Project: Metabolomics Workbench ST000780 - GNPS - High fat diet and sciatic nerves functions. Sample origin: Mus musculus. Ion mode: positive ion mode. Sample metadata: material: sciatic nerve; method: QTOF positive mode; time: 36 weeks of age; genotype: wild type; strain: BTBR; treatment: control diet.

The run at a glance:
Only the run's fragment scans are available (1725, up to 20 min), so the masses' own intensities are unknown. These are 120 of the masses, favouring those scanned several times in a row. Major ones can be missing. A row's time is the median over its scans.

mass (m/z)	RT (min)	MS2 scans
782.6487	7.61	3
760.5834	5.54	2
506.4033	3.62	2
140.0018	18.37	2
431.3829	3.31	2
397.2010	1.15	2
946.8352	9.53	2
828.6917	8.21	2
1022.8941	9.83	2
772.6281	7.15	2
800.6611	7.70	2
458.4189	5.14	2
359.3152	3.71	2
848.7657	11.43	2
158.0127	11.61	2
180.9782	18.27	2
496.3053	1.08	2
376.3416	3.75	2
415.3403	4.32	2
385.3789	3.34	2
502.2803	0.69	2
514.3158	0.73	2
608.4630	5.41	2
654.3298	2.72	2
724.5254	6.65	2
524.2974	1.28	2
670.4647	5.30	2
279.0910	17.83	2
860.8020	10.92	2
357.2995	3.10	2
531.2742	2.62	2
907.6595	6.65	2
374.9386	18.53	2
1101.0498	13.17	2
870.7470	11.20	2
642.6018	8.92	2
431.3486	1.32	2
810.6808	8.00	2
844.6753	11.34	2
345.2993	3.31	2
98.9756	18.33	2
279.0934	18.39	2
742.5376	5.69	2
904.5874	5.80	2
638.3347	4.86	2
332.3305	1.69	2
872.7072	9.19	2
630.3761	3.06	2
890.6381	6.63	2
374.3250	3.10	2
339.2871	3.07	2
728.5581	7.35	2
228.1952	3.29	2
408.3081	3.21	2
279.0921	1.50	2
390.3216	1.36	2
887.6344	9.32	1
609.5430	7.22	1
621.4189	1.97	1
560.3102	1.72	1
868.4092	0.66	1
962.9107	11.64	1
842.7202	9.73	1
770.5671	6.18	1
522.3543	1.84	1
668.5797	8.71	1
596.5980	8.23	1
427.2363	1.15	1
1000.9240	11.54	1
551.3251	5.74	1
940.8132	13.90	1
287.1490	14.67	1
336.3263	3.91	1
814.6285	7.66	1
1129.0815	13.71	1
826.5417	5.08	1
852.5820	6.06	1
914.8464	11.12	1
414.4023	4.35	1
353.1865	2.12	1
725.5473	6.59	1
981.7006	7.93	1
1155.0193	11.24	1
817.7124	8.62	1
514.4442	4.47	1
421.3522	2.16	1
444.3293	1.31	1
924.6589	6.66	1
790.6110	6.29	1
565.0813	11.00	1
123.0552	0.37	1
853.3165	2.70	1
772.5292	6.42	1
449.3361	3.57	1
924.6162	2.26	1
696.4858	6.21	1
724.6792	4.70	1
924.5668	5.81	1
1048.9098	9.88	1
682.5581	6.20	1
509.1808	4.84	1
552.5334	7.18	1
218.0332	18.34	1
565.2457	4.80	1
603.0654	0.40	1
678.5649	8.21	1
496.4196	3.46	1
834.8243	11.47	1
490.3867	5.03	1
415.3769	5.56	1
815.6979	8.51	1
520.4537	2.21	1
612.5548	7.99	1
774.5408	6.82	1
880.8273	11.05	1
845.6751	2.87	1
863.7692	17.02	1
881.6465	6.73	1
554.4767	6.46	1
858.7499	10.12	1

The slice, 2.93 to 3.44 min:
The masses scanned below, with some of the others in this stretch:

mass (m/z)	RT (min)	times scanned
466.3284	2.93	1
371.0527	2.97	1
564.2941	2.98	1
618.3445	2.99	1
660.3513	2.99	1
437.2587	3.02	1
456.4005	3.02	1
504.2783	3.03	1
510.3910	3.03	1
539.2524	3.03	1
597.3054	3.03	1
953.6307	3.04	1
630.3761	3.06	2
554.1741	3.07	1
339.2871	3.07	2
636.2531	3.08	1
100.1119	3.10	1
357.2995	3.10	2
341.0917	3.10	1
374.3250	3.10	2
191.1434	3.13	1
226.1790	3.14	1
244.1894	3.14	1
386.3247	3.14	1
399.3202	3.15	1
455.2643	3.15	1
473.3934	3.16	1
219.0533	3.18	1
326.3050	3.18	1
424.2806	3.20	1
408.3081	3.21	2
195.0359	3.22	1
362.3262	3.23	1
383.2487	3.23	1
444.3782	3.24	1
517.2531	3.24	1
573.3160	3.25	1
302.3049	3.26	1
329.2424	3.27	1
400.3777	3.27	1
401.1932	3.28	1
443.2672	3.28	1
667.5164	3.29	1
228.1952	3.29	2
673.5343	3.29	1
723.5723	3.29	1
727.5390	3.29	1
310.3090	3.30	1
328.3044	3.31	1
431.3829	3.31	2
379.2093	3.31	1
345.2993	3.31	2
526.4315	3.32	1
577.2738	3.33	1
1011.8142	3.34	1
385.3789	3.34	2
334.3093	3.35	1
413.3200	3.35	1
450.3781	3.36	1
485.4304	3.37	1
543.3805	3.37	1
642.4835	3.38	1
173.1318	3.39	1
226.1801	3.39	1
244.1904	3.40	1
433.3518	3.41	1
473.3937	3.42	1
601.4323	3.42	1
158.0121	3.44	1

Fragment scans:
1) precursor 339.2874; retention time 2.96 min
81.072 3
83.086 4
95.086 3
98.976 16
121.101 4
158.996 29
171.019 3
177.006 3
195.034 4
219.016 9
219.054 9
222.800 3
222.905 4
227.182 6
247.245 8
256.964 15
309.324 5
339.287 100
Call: Ion formula probably C21H39O3+. This scan alone may not settle the call.

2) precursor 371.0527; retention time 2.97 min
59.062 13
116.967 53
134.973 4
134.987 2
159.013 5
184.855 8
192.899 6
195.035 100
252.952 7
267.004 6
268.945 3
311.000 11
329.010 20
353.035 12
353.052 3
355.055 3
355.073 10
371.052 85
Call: Likely metal adduct ion.

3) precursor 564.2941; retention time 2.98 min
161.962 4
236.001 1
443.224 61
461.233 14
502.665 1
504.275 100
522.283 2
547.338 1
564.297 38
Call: Neutral losses: C2H4O2 to 504.275. Ranked ion formulas (unconfirmed): C28H47NNaO7S+ 0.22.

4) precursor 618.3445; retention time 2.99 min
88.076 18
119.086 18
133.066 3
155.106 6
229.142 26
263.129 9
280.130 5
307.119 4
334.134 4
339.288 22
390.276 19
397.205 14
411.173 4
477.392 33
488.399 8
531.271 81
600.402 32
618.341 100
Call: Small ions: 119.086 C9H11+, 88.076 C4H10NO+.

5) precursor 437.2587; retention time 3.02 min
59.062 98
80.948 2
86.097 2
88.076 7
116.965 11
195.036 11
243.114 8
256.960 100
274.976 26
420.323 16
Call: Small ions: 88.076 C4H10NO+, 59.062 C2H7N2+.

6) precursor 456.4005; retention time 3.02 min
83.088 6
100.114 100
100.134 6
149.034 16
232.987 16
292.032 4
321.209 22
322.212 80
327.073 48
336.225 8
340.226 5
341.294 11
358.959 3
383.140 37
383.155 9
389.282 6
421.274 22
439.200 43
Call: Ion formula probably C27H54NO4+. This scan alone may not settle the call.

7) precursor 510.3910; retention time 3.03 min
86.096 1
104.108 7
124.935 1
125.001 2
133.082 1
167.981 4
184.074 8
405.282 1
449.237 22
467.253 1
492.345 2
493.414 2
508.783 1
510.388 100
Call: The ion is C26H57NO6P+.

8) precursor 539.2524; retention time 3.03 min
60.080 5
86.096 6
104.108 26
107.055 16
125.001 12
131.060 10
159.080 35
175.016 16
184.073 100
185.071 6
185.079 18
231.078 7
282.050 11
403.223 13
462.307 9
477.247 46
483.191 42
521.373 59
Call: Neutral losses: C4H8 to 483.191. Small ions: 104.108 C5H14NO+, 86.096 C5H12N+. Often a marker: 104.108 (choline); isomers are possible.

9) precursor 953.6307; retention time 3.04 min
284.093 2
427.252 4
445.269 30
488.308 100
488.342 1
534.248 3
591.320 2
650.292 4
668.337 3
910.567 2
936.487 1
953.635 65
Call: Ion formula probably C46H96N2NaO12P2+. This ion alone may not settle the call.

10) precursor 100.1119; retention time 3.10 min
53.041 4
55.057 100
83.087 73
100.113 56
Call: The ion is C6H14N+.

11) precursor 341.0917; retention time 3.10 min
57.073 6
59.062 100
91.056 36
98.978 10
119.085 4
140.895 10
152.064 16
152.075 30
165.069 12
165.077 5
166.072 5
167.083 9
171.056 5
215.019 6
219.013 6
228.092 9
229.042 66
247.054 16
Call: C19H18O4P+; most likely C19H17O4P as [M+H]+. No structure assigned.

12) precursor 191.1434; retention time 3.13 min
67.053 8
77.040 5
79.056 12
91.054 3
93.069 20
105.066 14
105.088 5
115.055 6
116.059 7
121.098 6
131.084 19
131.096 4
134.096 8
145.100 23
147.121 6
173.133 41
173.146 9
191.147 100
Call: Neutral losses: H2O to 173.133. Ranked ion formulas (unconfirmed): C13H19O+ 0.83. Assuming C13H19O+: assigned product ions: 173.133 C13H17+, 145.100 C11H13+, 131.084 C10H11+, 93.069 C7H9+, 91.054 C7H7+, 77.040 C6H5+.

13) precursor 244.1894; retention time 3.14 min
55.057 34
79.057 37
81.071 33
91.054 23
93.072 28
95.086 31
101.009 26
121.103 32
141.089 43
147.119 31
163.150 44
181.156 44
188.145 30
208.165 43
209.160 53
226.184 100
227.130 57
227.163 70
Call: The ion is C13H26NO3+. This scan alone may not settle the call. Some main peaks are unassigned, so the spectrum may be mixed.

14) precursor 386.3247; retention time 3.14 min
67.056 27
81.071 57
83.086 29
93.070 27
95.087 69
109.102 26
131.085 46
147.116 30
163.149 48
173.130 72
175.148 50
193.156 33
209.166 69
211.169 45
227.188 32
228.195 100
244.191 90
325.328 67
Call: Small ions: 163.149 C12H19+, 131.085 C10H11+, 109.102 C8H13+, 95.087 C7H11+, 93.070 C7H9+, 83.086 C6H11+, 81.071 C6H9+.

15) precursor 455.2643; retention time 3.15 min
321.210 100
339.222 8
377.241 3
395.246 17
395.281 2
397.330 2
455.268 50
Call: Neutral losses: C2H4O2 to 395.246. Ranked ion formulas (unconfirmed): C25H35N4O4+ 0.15.

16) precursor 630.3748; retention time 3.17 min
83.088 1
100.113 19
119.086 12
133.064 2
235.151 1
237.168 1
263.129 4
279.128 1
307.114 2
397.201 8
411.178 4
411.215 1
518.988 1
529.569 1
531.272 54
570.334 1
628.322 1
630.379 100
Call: Small ions: 119.086 C9H11+, 100.113 C6H14N+.

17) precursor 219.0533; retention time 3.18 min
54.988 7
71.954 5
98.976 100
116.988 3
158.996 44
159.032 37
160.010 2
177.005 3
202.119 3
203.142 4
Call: Likely metal adduct ion.

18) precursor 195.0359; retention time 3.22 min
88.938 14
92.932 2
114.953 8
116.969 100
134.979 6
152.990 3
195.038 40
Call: Likely inorganic or metal-containing ion.

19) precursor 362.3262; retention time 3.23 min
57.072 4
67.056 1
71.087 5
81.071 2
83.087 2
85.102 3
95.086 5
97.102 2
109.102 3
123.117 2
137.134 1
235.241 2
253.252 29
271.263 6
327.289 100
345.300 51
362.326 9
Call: Likely the lipid MG 17:0 (C20H40O4, [M+NH4]+).
Peak assignments:
362.326 = C20H44NO4+ precursor
345.300 = C20H41O4+ loss of NH3
327.289 = C20H39O3+ loss of H2O + NH3
271.263 = C17H35O2+ loss of C3H9NO2
253.252 = C17H33O+
95.086 = C7H11+

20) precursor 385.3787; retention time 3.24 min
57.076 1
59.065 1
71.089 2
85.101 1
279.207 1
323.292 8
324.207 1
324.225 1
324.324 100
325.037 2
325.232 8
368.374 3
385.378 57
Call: Ranked ion formulas (unconfirmed): C23H49N2O2+ 0.24.

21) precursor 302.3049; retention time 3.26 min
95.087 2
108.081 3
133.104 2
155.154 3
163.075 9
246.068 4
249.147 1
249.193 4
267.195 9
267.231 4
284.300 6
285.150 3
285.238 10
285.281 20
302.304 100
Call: The ion is C18H40NO2+.

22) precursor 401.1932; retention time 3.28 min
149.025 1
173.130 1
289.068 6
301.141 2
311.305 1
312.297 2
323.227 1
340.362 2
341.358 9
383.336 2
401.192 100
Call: C21H30NaO6+; most likely C21H30O6 as [M+Na]+. No structure assigned.

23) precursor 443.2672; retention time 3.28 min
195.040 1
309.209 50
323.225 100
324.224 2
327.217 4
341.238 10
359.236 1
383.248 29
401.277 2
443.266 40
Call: Neutral losses: C2H4O2 to 383.248. Ranked ion formulas (unconfirmed): C21H39N4O4S+ 0.10.

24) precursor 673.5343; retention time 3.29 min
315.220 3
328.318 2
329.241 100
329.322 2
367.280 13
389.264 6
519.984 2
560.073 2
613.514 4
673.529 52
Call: Ranked ion formulas (unconfirmed): C37H73N2O8+ 0.16.

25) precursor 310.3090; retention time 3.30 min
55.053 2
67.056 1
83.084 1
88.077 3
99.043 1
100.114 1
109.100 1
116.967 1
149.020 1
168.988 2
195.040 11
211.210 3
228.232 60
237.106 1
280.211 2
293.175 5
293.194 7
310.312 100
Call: Likely N-cyclohexyltetradecanamide, CCCCCCCCCCCCCC(=O)NC1CCCCC1 or a close isomer (C20H39NO, [M+H]+).
Peak assignments:
310.312 = C20H40NO+ precursor
228.232 = C14H30NO+ loss of C6H10
88.077 = C4H10NO+
55.053 = C4H7+

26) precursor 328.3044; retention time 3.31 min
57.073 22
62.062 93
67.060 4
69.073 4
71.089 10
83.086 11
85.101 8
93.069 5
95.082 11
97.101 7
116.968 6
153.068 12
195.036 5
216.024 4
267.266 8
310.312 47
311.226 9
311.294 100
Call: Small ions: 97.101 C7H13+, 85.101 C6H13+, 83.086 C6H11+.

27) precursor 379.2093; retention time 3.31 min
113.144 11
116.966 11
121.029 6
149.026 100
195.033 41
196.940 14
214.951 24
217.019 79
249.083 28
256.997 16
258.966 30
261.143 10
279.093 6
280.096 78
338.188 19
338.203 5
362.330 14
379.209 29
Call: The ion is C21H31O6+. This ion alone may not settle the call.

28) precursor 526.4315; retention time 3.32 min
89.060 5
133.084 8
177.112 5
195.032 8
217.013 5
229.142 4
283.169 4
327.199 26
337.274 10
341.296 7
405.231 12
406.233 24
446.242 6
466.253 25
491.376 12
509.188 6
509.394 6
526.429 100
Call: Ion formula probably C27H60NO8+.

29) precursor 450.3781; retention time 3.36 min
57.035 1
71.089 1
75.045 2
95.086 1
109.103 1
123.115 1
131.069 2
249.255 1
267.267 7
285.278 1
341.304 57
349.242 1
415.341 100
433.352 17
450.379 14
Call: Tentatively 3-(2,3-Dihydroxypropoxy)-2-hydroxypropyl stearate, CCCCCCCCCCCCCCCCCC(=O)OCC(O)COCC(O)CO or a related isomer (C24H48O6, [M+NH4]+). Class: Glycerolipids.
Peak assignments:
450.379 = C24H52NO6+ precursor
433.352 = C24H49O6+ loss of NH3
415.341 = C24H47O5+ loss of H2O + NH3
341.304 = C21H41O3+

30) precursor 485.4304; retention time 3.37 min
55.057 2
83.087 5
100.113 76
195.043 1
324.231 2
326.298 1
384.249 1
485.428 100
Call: Ion formula probably C28H57N2O4+.
Peak assignments:
485.428 = C28H57N2O4+ precursor
100.113 = C6H14N+

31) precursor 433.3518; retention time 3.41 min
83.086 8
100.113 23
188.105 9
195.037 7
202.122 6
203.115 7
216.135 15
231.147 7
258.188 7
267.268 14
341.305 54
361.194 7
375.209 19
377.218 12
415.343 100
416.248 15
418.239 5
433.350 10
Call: Elutes with scan 29, and together they fit one molecule, C24H48O6, as [M+NH4]+ there and [M+H]+ here. Tentatively 3-(2,3-Dihydroxypropoxy)-2-hydroxypropyl stearate, CCCCCCCCCCCCCCCCCC(=O)OCC(O)COCC(O)CO or a related isomer (C24H48O6, [M+H]+). Class: Glycerolipids.
Peak assignments:
433.350 = C24H49O6+ precursor
415.343 = C24H47O5+ loss of H2O
341.305 = C21H41O3+ loss of C3H8O3
267.268 = C18H35O+
83.086 = C6H11+

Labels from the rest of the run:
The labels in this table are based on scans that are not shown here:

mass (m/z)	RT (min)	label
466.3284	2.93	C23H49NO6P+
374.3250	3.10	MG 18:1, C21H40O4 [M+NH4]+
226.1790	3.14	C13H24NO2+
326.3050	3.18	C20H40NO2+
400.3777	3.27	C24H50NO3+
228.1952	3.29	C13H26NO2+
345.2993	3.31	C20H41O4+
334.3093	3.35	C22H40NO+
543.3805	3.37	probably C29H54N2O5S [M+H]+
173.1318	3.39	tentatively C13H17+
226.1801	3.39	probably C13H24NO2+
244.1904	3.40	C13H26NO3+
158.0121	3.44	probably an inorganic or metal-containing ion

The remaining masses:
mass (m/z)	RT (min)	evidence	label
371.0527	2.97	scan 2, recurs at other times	probably a metal adduct ion (perhaps background, or a peak's tail)
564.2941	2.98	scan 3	unknown
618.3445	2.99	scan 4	unknown
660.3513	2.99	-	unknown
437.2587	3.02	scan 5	unknown
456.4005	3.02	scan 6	tentatively C27H54NO4+
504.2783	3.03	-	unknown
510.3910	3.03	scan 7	probably C26H57NO6P+
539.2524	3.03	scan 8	unknown
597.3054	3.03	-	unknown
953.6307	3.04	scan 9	tentatively C46H96N2NaO12P2+
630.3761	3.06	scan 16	unknown
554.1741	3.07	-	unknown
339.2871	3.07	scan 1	tentatively C21H39O3+
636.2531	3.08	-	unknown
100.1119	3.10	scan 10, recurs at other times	probably C6H14N+ (perhaps background, or a peak's tail)
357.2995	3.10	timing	probably [M+H]+ of the molecule that gives 374.3250 (MG 18:1)
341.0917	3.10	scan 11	probably C19H17O4P [M+H]+
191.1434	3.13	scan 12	unknown
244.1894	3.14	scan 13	probably C13H26NO3+ (the spectrum may be mixed)
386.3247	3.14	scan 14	unknown
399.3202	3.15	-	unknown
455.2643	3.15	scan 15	unknown
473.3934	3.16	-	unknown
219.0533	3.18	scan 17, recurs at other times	probably a metal adduct ion (perhaps background, or a peak's tail)
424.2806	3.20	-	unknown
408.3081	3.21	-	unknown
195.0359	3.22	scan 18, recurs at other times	probably an inorganic or metal-containing ion (perhaps background, or a peak's tail)
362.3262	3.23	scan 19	likely MG 17:0, C20H40O4 [M+NH4]+
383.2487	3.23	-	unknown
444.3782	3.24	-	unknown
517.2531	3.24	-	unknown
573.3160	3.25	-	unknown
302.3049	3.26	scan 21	probably C18H40NO2+
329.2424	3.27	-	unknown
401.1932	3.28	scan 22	probably C21H30O6 [M+Na]+
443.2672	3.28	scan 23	unknown
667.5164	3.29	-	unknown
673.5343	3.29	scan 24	unknown
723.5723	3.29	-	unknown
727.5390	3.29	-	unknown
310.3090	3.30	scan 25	likely N-cyclohexyltetradecanamide or an isomer, C20H39NO [M+H]+, usually a lab contaminant
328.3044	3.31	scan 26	unknown
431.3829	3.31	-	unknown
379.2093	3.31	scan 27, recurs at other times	probably C21H31O6+ (perhaps background, or a peak's tail)
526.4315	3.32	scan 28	tentatively C27H60NO8+
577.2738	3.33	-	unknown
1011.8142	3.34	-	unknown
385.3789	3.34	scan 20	unknown
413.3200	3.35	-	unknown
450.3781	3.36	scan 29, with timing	probably [M+NH4]+ of the molecule that gives 433.3518 (C24H48O6), usually a lab contaminant
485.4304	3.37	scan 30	tentatively C28H57N2O4+
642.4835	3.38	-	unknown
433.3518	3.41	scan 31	tentatively 3-(2,3-Dihydroxypropoxy)-2-hydroxypropyl stearate or an isomer, C24H48O6 [M+H]+, usually a lab contaminant
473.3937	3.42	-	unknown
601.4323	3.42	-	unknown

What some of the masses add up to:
- At 3.10 min, 2 masses probably come from one molecule, MG 18:1 (C21H40O4): 374.3250 [M+NH4]+ and 357.2995 [M+H]+.
- At 3.41 min, 2 masses probably come from one molecule, tentatively 3-(2,3-Dihydroxypropoxy)-2-hydroxypropyl stearate or an isomer (C24H48O6), usually a lab contaminant: 433.3518 [M+H]+ and 450.3781 [M+NH4]+.